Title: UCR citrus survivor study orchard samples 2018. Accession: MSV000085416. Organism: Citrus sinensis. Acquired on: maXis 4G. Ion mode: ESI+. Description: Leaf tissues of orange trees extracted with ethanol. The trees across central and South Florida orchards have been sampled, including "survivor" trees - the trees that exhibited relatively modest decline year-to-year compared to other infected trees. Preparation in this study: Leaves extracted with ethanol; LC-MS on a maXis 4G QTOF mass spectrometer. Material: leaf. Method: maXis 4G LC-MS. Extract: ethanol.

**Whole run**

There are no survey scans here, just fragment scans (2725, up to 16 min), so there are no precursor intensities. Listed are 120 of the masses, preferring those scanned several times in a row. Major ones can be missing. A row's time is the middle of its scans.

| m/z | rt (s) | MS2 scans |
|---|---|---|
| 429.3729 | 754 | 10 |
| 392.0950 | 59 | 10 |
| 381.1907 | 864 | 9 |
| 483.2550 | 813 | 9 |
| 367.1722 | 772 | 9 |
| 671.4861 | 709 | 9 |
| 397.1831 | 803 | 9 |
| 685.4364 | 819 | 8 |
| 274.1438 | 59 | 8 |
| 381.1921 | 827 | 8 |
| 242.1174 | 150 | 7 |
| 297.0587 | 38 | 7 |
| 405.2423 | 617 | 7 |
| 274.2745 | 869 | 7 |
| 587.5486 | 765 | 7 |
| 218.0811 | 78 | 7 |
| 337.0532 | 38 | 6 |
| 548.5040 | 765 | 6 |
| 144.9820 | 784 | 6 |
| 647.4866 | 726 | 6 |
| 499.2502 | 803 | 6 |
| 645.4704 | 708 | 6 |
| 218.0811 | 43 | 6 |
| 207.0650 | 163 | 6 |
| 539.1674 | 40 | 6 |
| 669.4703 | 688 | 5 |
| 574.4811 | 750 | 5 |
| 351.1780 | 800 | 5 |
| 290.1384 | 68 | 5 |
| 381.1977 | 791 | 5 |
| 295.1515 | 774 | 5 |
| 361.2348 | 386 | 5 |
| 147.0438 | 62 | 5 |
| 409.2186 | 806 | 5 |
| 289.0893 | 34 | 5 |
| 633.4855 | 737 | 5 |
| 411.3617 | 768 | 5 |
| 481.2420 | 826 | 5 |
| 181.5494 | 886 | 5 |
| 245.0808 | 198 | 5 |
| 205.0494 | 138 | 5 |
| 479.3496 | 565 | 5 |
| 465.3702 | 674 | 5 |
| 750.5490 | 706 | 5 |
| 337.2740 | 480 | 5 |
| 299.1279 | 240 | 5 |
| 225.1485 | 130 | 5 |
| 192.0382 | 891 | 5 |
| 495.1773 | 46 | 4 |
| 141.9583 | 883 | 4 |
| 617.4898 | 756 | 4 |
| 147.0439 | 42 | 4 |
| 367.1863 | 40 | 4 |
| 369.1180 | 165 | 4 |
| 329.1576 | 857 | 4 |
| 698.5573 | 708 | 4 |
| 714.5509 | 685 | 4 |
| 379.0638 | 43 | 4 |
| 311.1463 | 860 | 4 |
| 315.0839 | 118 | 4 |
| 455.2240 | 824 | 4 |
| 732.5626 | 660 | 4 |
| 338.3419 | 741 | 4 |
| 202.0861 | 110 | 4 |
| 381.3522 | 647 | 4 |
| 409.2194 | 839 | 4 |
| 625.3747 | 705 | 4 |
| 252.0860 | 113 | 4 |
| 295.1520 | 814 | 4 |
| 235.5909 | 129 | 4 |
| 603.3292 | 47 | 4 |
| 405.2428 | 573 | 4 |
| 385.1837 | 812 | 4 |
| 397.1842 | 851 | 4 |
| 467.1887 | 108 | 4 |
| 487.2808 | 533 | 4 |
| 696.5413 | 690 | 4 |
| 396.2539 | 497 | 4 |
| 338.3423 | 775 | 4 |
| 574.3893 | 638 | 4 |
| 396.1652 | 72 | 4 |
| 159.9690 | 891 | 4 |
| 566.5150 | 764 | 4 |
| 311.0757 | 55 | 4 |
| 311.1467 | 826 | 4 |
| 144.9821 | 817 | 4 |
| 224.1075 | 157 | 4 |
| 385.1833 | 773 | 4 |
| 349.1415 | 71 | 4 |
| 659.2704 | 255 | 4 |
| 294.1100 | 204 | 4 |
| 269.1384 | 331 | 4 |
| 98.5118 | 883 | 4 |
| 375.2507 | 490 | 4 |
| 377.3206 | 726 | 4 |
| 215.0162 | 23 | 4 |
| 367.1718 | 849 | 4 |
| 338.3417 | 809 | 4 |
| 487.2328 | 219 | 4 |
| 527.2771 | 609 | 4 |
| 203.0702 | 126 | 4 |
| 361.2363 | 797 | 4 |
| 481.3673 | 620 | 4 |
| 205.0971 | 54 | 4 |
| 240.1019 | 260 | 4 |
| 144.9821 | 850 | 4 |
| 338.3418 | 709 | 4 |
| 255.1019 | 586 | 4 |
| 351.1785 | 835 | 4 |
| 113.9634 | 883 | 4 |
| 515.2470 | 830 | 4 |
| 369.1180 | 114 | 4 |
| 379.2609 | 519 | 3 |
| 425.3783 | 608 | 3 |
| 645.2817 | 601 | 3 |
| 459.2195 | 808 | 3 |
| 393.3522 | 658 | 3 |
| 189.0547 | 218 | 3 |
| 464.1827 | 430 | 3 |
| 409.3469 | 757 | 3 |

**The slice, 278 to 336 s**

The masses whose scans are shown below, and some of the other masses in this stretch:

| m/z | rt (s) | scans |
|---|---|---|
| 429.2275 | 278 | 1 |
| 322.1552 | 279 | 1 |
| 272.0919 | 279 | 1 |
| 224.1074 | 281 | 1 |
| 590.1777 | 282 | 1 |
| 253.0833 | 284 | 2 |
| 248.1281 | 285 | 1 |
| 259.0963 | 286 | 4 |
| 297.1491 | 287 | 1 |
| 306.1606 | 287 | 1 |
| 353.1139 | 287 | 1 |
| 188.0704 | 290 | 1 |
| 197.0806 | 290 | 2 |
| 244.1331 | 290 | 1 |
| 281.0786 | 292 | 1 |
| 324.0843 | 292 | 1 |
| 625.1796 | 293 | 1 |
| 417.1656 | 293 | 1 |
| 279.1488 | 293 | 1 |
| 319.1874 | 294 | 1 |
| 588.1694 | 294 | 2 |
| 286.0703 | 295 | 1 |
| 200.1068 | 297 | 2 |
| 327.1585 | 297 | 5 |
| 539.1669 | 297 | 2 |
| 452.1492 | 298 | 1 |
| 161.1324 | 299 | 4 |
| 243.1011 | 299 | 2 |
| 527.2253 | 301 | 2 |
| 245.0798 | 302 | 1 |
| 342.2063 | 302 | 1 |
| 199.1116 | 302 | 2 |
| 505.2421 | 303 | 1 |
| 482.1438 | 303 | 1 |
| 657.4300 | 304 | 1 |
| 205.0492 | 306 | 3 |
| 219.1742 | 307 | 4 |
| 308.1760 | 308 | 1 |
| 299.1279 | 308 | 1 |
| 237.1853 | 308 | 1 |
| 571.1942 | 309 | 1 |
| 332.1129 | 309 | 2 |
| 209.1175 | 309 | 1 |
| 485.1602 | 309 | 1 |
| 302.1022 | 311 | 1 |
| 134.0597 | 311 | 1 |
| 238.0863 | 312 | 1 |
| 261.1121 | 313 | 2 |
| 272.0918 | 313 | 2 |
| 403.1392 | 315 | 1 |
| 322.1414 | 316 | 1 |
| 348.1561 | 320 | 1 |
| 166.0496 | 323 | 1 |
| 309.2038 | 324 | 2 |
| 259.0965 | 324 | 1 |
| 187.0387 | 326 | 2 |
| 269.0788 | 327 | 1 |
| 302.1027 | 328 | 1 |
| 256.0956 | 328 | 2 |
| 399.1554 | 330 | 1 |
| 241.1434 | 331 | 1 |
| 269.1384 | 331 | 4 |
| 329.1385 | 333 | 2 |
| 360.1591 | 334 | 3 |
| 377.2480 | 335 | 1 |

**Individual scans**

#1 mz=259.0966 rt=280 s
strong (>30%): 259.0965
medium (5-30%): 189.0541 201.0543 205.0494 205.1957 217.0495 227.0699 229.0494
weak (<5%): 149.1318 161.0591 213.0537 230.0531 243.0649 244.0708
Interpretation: C15H15O4+; most likely C15H14O4 as [M+H]+. No structure assigned. Estimated probability 0.89.
Chance of each structure for C15H14O4 [M+H]+:
  Xanthoxyletin, COc1c2c(cc3oc(=O)ccc13)OC(C)(C)C=C2: 0.24
  5-Methoxyseselin, COc1cc2c(c3oc(=O)ccc13)C=CC(C)(C)O2: 0.07
  not listed: 0.69
Fragment ions:
  161.0591 C10H9O2+ loss of C5H6O2
  189.0541 C11H9O3+ loss of C4H6O
  201.0543 C12H9O3+ loss of C3H6O
  205.0494 C11H9O4+ loss of C4H6
  213.0537 C13H9O3+ loss of C2H6O
  217.0495 C12H9O4+ loss of C3H6
  227.0699 C14H11O3+ loss of CH4O
  229.0494 C13H9O4+ loss of C2H6
  243.0649 C14H11O4+ loss of CH4
  259.0965 precursor

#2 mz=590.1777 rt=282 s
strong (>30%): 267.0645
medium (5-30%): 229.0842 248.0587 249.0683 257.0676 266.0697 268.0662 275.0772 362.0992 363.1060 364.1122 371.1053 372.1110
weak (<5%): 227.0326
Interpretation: Ranked ion formulas (unconfirmed): C28H33NO11P+ 0.11. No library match.

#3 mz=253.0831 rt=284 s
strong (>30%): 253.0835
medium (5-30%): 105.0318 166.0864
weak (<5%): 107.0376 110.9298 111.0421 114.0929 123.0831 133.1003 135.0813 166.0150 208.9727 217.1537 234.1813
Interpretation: Best ion formula, uncertain: C14H14NaO3+. This ion alone may not settle the call. Estimated probability 0.69.
Fragment ions:
  105.0318 C5H6NaO+ loss of C9H8O2
  111.0421 C4H8NaO2+ loss of C10H6O
  133.1003 C10H13+ loss of C4HNaO3
  135.0813 C9H11O+ loss of C5H3NaO2
  253.0835 precursor

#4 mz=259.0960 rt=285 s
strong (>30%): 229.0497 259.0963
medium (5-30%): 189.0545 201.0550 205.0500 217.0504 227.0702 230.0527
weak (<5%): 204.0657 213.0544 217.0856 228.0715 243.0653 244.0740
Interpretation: C15H15O4+; most likely C15H14O4 as [M+H]+. No structure assigned. Estimated probability 0.90. Likely class: Coumarins and derivatives.
Chance of each structure for C15H14O4 [M+H]+:
  Xanthoxyletin, COc1c2c(cc3oc(=O)ccc13)OC(C)(C)C=C2: 0.24
  5-Methoxyseselin, COc1cc2c(c3oc(=O)ccc13)C=CC(C)(C)O2: 0.07
  not listed: 0.69
Fragment ions:
  189.0545 C11H9O3+ loss of C4H6O
  201.0550 C12H9O3+ loss of C3H6O
  205.0500 C11H9O4+ loss of C4H6
  213.0544 C13H9O3+ loss of C2H6O
  217.0504 C12H9O4+ loss of C3H6
  217.0856 C13H13O3+ loss of C2H2O
  227.0702 C14H11O3+ loss of CH4O
  229.0497 C13H9O4+ loss of C2H6
  243.0653 C14H11O4+ loss of CH4
  244.0740 C14H12O4+•
  259.0963 precursor

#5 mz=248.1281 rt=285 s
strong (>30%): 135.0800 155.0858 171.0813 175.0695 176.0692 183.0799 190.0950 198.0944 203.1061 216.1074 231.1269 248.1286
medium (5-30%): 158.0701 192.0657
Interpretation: Best ion formula, uncertain: C14H18NO3+. This scan alone may not settle the call.

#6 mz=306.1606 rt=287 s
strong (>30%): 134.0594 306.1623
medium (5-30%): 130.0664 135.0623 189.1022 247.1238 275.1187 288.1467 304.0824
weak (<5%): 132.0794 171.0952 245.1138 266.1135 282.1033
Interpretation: C19H20N3O+; most likely C19H19N3O as [M+H]+. No structure assigned. This scan alone may not settle the call. Estimated probability 0.76.
Chance of each structure for C19H19N3O [M+H]+:
  Goshuyuamide I, CNc1ccccc1C(=O)N1CCc2c([nH]c3ccccc23)C1: 0.16
  CN1c2ccccc2C(=O)N2CCC3c4ccccc4NC3C21: 0.04
  not listed: 0.80
Fragment ions:
  134.0594 C8H8NO+ loss of C11H12N2
  189.1022 C11H13N2O+ loss of C8H7N
  247.1238 C17H15N2+ loss of C2H5NO
  275.1187 C18H15N2O+ loss of CH5N
  306.1623 precursor

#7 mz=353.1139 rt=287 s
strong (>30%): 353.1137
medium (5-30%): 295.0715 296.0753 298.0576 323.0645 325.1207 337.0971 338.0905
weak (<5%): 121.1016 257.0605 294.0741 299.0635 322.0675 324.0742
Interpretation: Best ion formula, uncertain: C19H17N2O5+. Estimated probability 0.65.
Fragment ions:
  295.0715 C16H11N2O4+ loss of C3H6O
  298.0576 C15H10N2O5+•
  323.0645 C17H11N2O5+ loss of C2H6
  324.0742 C17H12N2O5+•
  338.0905 C18H14N2O5+•
  353.1137 precursor

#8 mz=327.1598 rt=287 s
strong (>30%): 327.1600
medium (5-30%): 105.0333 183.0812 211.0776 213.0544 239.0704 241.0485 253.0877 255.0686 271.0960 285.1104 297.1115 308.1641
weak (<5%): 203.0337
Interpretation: C20H23O4+; most likely C20H22O4 as [M+H]+. No structure assigned. Estimated probability 0.95.
Chance of each structure for C20H22O4 [M+H]+:
  Dentatin, C=CC(C)(C)c1c2c(c(OC)c3ccc(=O)oc13)C=CC(C)(C)O2: 0.29
  C=CC(C)(C)c1c(OC)c2c(c3ccc(=O)oc13)OC(C)(C)C=C2: 0.17
  not listed: 0.54
Fragment ions:
  105.0333 C7H5O+
  203.0337 C11H7O4+ loss of C9H16
  213.0544 C13H9O3+ loss of C7H14O
  239.0704 C15H11O3+ loss of C5H12O
  241.0485 C14H9O4+ loss of C6H14
  271.0960 C16H15O4+ loss of C4H8
  285.1104 C17H17O4+ loss of C3H6
  297.1115 C18H17O4+ loss of C2H6
  327.1600 precursor

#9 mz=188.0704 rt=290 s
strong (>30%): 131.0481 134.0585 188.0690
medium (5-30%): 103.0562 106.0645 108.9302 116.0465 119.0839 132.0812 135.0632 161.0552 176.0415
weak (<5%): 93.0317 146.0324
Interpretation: Best ion formula, uncertain: C11H10NO2+. Estimated probability 0.83.
Fragment ions:
  106.0645 C7H8N+ loss of C4H2O2
  131.0481 C9H7O+ loss of C2H3NO
  132.0812 C9H10N+ loss of C2O2
  188.0690 precursor

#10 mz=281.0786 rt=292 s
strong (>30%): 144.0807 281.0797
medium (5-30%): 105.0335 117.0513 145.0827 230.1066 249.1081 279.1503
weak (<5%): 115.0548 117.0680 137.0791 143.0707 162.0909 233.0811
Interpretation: The ion is C15H14NaO4+. This ion alone may not settle the call. Some main peaks are unassigned, so the spectrum may be mixed.

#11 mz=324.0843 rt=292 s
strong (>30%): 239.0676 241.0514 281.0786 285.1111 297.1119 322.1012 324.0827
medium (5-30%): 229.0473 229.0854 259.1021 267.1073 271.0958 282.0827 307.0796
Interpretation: Best ion formula, uncertain: C16H15NNaO5+. This ion alone may not settle the call.

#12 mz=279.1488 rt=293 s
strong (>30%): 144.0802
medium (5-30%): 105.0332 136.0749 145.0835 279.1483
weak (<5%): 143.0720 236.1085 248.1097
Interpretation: Tentatively N-[2-(1H-indol-3-yl)ethyl]-N-methylbenzamide, CN(CCc1c[nH]c2ccccc12)C(=O)c1ccccc1 (C18H18N2O, [M+H]+). Estimated probability 0.68.
Chance of each structure for C18H18N2O [M+H]+:
  N-[2-(1H-indol-3-yl)ethyl]-N-methylbenzamide, CN(CCc1c[nH]c2ccccc12)C(=O)c1ccccc1: 0.68
  not listed: 0.32
Fragment ions:
  105.0332 C7H5O+ loss of C11H14N2
  136.0749 C8H10NO+ loss of C10H9N
  144.0802 C10H10N+ loss of C8H9NO
  279.1483 precursor

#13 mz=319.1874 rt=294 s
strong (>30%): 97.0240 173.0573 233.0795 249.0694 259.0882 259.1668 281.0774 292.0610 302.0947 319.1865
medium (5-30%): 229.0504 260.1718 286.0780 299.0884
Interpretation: Best ion formula, uncertain: C17H28NaO4+. Some main peaks are unassigned, so the spectrum may be mixed.

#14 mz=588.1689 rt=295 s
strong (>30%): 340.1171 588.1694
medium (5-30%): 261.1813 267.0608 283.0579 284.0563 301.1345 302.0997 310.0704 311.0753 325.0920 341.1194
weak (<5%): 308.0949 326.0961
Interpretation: C28H30NO13+; most likely C28H29NO13 as [M+H]+. No structure assigned. Estimated probability 0.80.
Fragment ions:
  284.0563 C15H10NO5+
  302.0997 C13H18O8+•
  310.0704 C17H12NO5+
  325.0920 C15H17O8+
  340.1171 C19H18NO5+
  588.1694 precursor

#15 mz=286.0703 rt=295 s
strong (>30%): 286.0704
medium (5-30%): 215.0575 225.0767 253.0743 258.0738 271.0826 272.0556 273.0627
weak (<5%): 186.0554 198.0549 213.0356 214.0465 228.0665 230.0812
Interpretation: The ion is C15H12NO5+. This scan alone may not settle the call.

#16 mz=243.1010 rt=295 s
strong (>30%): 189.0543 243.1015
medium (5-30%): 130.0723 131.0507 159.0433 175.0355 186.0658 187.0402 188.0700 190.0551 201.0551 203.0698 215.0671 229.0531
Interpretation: The ion is C15H15O3+.

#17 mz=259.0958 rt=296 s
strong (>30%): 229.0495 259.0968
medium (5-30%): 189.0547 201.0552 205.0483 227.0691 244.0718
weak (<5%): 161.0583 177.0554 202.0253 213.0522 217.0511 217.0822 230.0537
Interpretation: The ion is C15H15O4+. Estimated probability 1.00. Likely class: Coumarins and derivatives.
Fragment ions:
  189.0547 C11H9O3+ loss of C4H6O
  201.0552 C12H9O3+ loss of C3H6O
  205.0483 C11H9O4+ loss of C4H6
  227.0691 C14H11O3+ loss of CH4O
  229.0495 C13H9O4+ loss of C2H6
  244.0718 C14H12O4+•
  259.0968 precursor

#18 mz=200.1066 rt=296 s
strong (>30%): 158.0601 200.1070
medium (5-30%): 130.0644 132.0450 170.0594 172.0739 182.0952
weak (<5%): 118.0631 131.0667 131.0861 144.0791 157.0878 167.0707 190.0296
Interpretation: C13H14NO+; most likely C13H13NO as [M+H]+. No structure assigned. This scan alone may not settle the call. Estimated probability 0.72.
Chance of each structure for C13H13NO [M+H]+:
  1,2,3,4-Tetrahydro-acridin-9-ol, Oc1c2c(nc3ccccc13)CCCC2: 0.23
  3-(3'-Methyl-2'-butenylidene)-2-indolinone, CC(C)=CC=C1C(=O)Nc2ccccc21: 0.09
  2-(3-methylbut-2-enylidene)-1H-indol-3-one, CC(C)=CC=C1Nc2ccccc2C1=O: 0.06
  not listed: 0.62
Fragment ions:
  130.0644 C9H8N+ loss of C4H6O
  131.0861 C10H11+ loss of C3H3NO
  132.0450 C8H6NO+ loss of C5H8
  158.0601 C10H8NO+ loss of C3H6
  170.0594 C11H8NO+ loss of C2H6
  200.1070 precursor

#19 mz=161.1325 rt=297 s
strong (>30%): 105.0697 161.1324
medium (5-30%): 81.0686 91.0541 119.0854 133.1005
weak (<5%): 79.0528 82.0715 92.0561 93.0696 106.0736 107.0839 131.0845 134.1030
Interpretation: The ion is C12H17+. Estimated probability 0.99.
Fragment ions:
  91.0541 C7H7+ loss of C5H10
  93.0696 C7H9+ loss of C5H8
  105.0697 C8H9+ loss of C4H8
  119.0854 C9H11+ loss of C3H6
  133.1005 C10H13+ loss of C2H4
  161.1324 precursor

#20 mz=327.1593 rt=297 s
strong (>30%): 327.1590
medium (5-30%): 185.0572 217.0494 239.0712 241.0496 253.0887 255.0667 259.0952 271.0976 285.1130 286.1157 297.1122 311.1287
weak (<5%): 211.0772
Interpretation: C20H23O4+; most likely C20H22O4 as [M+H]+. No structure assigned. Estimated probability 0.95.
Chance of each structure for C20H22O4 [M+H]+:
  Dentatin, C=CC(C)(C)c1c2c(c(OC)c3ccc(=O)oc13)C=CC(C)(C)O2: 0.29
  C=CC(C)(C)c1c(OC)c2c(c3ccc(=O)oc13)OC(C)(C)C=C2: 0.17
  not listed: 0.54
Fragment ions:
  217.0494 C12H9O4+ loss of C8H14
  239.0712 C15H11O3+ loss of C5H12O
  241.0496 C14H9O4+ loss of C6H14
  259.0952 C15H15O4+ loss of C5H8
  271.0976 C16H15O4+ loss of C4H8
  285.1130 C17H17O4+ loss of C3H6
  297.1122 C18H17O4+ loss of C2H6
  311.1287 C19H19O4+ loss of CH4
  327.1590 precursor

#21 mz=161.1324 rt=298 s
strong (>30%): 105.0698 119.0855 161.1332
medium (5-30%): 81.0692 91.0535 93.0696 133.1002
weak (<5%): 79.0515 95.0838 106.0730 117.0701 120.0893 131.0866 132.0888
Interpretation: The ion is C12H17+. Estimated probability 0.99.
Fragment ions:
  81.0692 C6H9+ loss of C6H8
  91.0535 C7H7+ loss of C5H10
  93.0696 C7H9+ loss of C5H8
  105.0698 C8H9+ loss of C4H8
  117.0701 C9H9+ loss of C3H8
  119.0855 C9H11+ loss of C3H6
  133.1002 C10H13+ loss of C2H4
  161.1332 precursor

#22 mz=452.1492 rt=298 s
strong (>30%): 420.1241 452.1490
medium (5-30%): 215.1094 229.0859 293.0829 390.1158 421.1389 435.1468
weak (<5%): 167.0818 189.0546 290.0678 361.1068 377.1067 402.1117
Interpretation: Losses from the precursor: CH4O to 420.1241. Ranked ion formulas (unconfirmed): C20H26N3O7S+ 0.18. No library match.

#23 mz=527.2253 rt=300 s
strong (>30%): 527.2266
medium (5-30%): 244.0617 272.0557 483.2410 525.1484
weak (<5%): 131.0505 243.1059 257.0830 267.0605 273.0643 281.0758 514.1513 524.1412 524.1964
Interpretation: Best ion formula, uncertain: C27H36NaO9+. This scan alone may not settle the call.

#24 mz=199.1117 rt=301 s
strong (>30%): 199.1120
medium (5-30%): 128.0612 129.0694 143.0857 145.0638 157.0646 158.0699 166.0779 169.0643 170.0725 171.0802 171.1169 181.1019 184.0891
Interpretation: The ion is C14H15O+. Estimated probability 1.00.
Fragment ions:
  128.0612 C10H8+•
  129.0694 C10H9+ loss of C4H6O
  143.0857 C11H11+ loss of C3H4O
  145.0638 C10H9O+ loss of C4H6
  157.0646 C11H9O+ loss of C3H6
  166.0779 C13H10+•
  169.0643 C12H9O+ loss of C2H6
  170.0725 C12H10O+•
  171.0802 C12H11O+ loss of C2H4
  171.1169 C13H15+ loss of CO
  181.1019 C14H13+ loss of H2O
  199.1120 precursor

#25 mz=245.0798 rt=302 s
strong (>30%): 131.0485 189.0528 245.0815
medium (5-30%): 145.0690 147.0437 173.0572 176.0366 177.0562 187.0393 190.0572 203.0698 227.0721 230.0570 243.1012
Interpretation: C12H14NaO4+; most likely C12H14O4 as [M+Na]+. No structure assigned. This scan alone may not settle the call. Estimated probability 0.78.
Fragment ions:
  131.0485 C9H7O+ loss of C3H7NaO3
  147.0437 C9H7O2+ loss of C3H7NaO2
  173.0572 C9H10NaO2+ loss of C3H4O2
  189.0528 C9H10NaO3+ loss of C3H4O
  203.0698 C12H11O3+

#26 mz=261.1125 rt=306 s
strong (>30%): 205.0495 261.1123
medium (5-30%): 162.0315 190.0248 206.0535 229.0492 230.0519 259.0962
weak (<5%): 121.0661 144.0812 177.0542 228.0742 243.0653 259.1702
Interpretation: C15H17O4+; most likely C15H16O4 as [M+H]+. No structure assigned. Estimated probability 0.98.
Fragment ions:
  162.0315 C9H6O3+•
  190.0248 C10H6O4+•
  205.0495 C11H9O4+ loss of C4H8
  261.1123 precursor

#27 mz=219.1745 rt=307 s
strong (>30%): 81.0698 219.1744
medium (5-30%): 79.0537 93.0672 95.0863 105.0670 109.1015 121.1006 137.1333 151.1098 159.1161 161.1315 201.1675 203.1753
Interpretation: The ion is C15H23O+. Estimated probability 1.00.
Chance of each structure for C15H22O [M+H]+:
  alpha-Sinensal, C=CC(C)=CCC=C(C)CCC=C(C)C=O: 0.10
  C=C1C=CC(C(C)CCC=C(C)C=O)CC1: 0.04
  not listed: 0.86
Fragment ions:
  79.0537 C6H7+ loss of C9H16O
  81.0698 C6H9+ loss of C9H14O
  95.0863 C7H11+ loss of C8H12O
  109.1015 C8H13+ loss of C7H10O
  121.1006 C9H13+ loss of C6H10O
  159.1161 C12H15+ loss of C3H8O
  161.1315 C12H17+ loss of C3H6O
  219.1744 precursor

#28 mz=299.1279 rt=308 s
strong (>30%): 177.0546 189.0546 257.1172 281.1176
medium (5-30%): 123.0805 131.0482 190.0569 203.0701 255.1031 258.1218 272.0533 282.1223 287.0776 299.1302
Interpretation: The ion is C18H19O4+. Estimated probability 0.99.
Fragment ions:
  123.0805 C8H11O+ loss of C10H8O3
  131.0482 C9H7O+ loss of C9H12O3
  177.0546 C10H9O3+ loss of C8H10O
  189.0546 C11H9O3+ loss of C7H10O
  203.0701 C12H11O3+ loss of C6H8O
  257.1172 C16H17O3+ loss of C2H2O
  281.1176 C18H17O3+ loss of H2O
  299.1302 precursor

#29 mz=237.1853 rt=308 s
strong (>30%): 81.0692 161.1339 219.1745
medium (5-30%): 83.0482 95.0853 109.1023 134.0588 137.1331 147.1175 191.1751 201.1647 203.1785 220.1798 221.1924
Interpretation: C15H25O2+; most likely C15H24O2 as [M+H]+. No structure assigned. Estimated probability 0.94.
Fragment ions:
  81.0692 C6H9+ loss of C9H16O2
  83.0482 C5H7O+ loss of C10H18O
  95.0853 C7H11+ loss of C8H14O2
  137.1331 C10H17+ loss of C5H8O2
  147.1175 C11H15+ loss of C4H10O2
  219.1745 C15H23O+ loss of H2O

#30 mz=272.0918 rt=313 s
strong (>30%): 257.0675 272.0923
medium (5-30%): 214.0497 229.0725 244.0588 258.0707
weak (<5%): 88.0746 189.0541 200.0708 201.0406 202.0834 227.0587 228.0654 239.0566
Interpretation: C15H14NO4+; most likely C15H13NO4 as [M+H]+. No structure assigned. Estimated probability 0.93.
Chance of each structure for C15H13NO4 [M+H]+:
  6,8-dimethoxy-3-methyl-9H-carbazole-1,4-dione, COc1cc(OC)c2[nH]c3c(c2c1)C(=O)C(C)=CC3=O: 0.10
  5,7-dimethoxy-3-methyl-9H-carbazole-1,4-dione, COc1cc(OC)c2c3c([nH]c2c1)C(=O)C=C(C)C3=O: 0.07
  3,6-dimethoxy-2-methyl-9H-carbazole-1,4-dione, COC1=C(C)C(=O)c2[nH]c3ccc(OC)cc3c2C1=O: 0.04
  8-hydroxy-3,7-dimethoxy-4-methylindeno[1,2-b]pyridin-5-one, COc1cc2c(cc1O)-c1ncc(OC)c(C)c1C2=O: 0.03
  not listed: 0.76
Fragment ions:
  189.0541 C11H9O3+ loss of C4H5NO
  200.0708 C12H10NO2+ loss of C3H4O2
  214.0497 C12H8NO3+ loss of C3H6O
  228.0654 C13H10NO3+ loss of C2H4O
  229.0725 C13H11NO3+•
  257.0675 C14H11NO4+•
  272.0923 precursor

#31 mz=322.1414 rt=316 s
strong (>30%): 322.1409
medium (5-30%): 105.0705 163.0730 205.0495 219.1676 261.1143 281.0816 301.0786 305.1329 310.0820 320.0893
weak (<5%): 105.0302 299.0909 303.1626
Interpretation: Best ion formula, uncertain: C18H21NNaO3+.

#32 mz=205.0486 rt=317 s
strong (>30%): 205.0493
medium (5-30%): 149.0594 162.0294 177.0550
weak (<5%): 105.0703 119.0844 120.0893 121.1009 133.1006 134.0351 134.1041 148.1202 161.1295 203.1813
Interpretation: C11H9O4+; most likely C11H8O4 as [M+H]+. No structure assigned. This scan alone may not settle the call. Estimated probability 0.77.
Fragment ions:
  105.0703 C8H9+ loss of C3O4
  134.0351 C8H6O2+•
  149.0594 C9H9O2+ loss of C2O2
  177.0550 C10H9O3+ loss of CO
  205.0493 precursor

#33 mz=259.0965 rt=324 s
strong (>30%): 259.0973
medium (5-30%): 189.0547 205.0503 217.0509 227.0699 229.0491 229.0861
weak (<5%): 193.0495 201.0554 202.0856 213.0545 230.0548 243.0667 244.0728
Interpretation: C15H15O4+; most likely C15H14O4 as [M+H]+. No structure assigned. Estimated probability 0.90. Likely class: Coumarins and derivatives.
Chance of each structure for C15H14O4 [M+H]+:
  Xanthoxyletin, COc1c2c(cc3oc(=O)ccc13)OC(C)(C)C=C2: 0.24
  5-Methoxyseselin, COc1cc2c(c3oc(=O)ccc13)C=CC(C)(C)O2: 0.07
  not listed: 0.69
Fragment ions:
  189.0547 C11H9O3+ loss of C4H6O
  193.0495 C10H9O4+ loss of C5H6
  201.0554 C12H9O3+ loss of C3H6O
  205.0503 C11H9O4+ loss of C4H6
  213.0545 C13H9O3+ loss of C2H6O
  227.0699 C14H11O3+ loss of CH4O
  229.0491 C13H9O4+ loss of C2H6
  229.0861 C14H13O3+ loss of CH2O
  244.0728 C14H12O4+•
  259.0973 precursor

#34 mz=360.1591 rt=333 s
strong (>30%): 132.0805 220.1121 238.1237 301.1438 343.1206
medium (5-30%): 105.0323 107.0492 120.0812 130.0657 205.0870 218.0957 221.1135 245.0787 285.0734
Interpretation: C23H22NO3+; most likely C23H21NO3 as [M+H]+. No structure assigned. Estimated probability 0.93.
Chance of each structure for C23H21NO3 [M+H]+:
  (2,3-diphenylmorpholin-2-yl) benzoate, O=C(OC1(c2ccccc2)OCCNC1c1ccccc1)c1ccccc1: 0.17
  not listed: 0.83
Fragment ions:
  107.0492 C7H7O+
  120.0812 C8H10N+
  130.0657 C9H8N+
  132.0805 C9H10N+
  218.0957 C16H12N+ loss of C7H10O3
  220.1121 C16H14N+ loss of C7H8O3

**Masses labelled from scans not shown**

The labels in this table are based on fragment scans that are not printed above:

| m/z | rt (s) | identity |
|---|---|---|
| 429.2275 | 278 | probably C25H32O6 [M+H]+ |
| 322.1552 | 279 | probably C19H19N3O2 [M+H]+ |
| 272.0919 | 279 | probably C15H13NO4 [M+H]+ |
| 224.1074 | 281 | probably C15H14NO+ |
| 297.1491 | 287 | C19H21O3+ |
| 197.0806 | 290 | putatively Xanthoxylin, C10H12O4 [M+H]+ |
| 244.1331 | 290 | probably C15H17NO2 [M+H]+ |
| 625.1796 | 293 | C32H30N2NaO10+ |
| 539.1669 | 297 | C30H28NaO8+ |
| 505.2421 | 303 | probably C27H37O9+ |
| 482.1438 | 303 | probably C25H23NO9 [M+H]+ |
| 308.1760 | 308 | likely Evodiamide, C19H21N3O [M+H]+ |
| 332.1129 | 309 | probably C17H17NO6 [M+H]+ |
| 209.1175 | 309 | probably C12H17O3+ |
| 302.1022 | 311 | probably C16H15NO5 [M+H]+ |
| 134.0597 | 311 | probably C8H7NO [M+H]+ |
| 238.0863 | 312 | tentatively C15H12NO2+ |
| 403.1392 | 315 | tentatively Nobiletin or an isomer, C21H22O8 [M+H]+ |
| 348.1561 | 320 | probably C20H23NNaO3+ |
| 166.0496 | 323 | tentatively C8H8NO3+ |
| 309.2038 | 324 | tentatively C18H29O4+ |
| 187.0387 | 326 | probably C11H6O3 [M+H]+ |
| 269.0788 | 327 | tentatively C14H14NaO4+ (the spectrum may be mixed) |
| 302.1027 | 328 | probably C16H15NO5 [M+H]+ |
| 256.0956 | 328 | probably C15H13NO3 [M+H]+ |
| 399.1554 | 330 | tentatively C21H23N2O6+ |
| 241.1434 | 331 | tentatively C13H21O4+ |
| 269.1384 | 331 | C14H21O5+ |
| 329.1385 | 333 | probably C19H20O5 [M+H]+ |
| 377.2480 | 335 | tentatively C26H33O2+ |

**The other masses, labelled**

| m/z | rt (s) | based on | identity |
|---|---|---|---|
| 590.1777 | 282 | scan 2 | unknown |
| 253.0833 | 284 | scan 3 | tentatively C14H14NaO3+ |
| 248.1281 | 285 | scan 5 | tentatively C14H18NO3+ |
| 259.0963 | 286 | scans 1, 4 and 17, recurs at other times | probably C15H14O4 [M+H]+ (perhaps background, or a peak's tail) |
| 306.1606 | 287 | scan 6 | probably C19H19N3O [M+H]+ |
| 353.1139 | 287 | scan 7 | tentatively C19H17N2O5+ |
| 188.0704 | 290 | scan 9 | tentatively C11H10NO2+ |
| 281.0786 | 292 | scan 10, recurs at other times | probably C15H14NaO4+ (the spectrum may be mixed) (perhaps background, or a peak's tail) |
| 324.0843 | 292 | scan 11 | tentatively C16H15NNaO5+ |
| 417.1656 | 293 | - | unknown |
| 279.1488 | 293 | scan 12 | tentatively N-[2-(1H-indol-3-yl)ethyl]-N-methylbenzamide, C18H18N2O [M+H]+ |
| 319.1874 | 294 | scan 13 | tentatively C17H28NaO4+ (the spectrum may be mixed) |
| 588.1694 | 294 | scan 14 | probably C28H29NO13 [M+H]+ |
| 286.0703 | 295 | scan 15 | probably C15H12NO5+ |
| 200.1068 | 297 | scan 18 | probably C13H13NO [M+H]+ |
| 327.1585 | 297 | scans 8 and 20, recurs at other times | probably C20H22O4 [M+H]+ (perhaps background, or a peak's tail) |
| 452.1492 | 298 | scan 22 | unknown |
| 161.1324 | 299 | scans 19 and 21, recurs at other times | C12H17+ (perhaps background, or a peak's tail) |
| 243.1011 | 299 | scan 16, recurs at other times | probably C15H15O3+ (perhaps background, or a peak's tail) |
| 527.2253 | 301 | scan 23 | tentatively C27H36NaO9+ |
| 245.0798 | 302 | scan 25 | probably C12H14O4 [M+Na]+ |
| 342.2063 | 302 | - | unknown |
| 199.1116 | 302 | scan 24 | C14H15O+ |
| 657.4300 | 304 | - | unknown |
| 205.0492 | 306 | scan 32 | probably C11H8O4 [M+H]+ |
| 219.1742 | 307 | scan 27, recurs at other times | C15H23O+ (perhaps background, or a peak's tail) |
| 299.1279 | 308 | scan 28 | C18H19O4+ |
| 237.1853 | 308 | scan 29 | probably C15H24O2 [M+H]+ |
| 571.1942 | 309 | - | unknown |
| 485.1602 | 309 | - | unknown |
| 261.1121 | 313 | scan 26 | probably C15H16O4 [M+H]+ |
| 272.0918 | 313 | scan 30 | probably C15H13NO4 [M+H]+ |
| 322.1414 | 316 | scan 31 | tentatively C18H21NNaO3+ |
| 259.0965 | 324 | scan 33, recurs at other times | probably C15H14O4 [M+H]+ (perhaps background, or a peak's tail) |
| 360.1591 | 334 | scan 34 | probably C23H21NO3 [M+H]+ |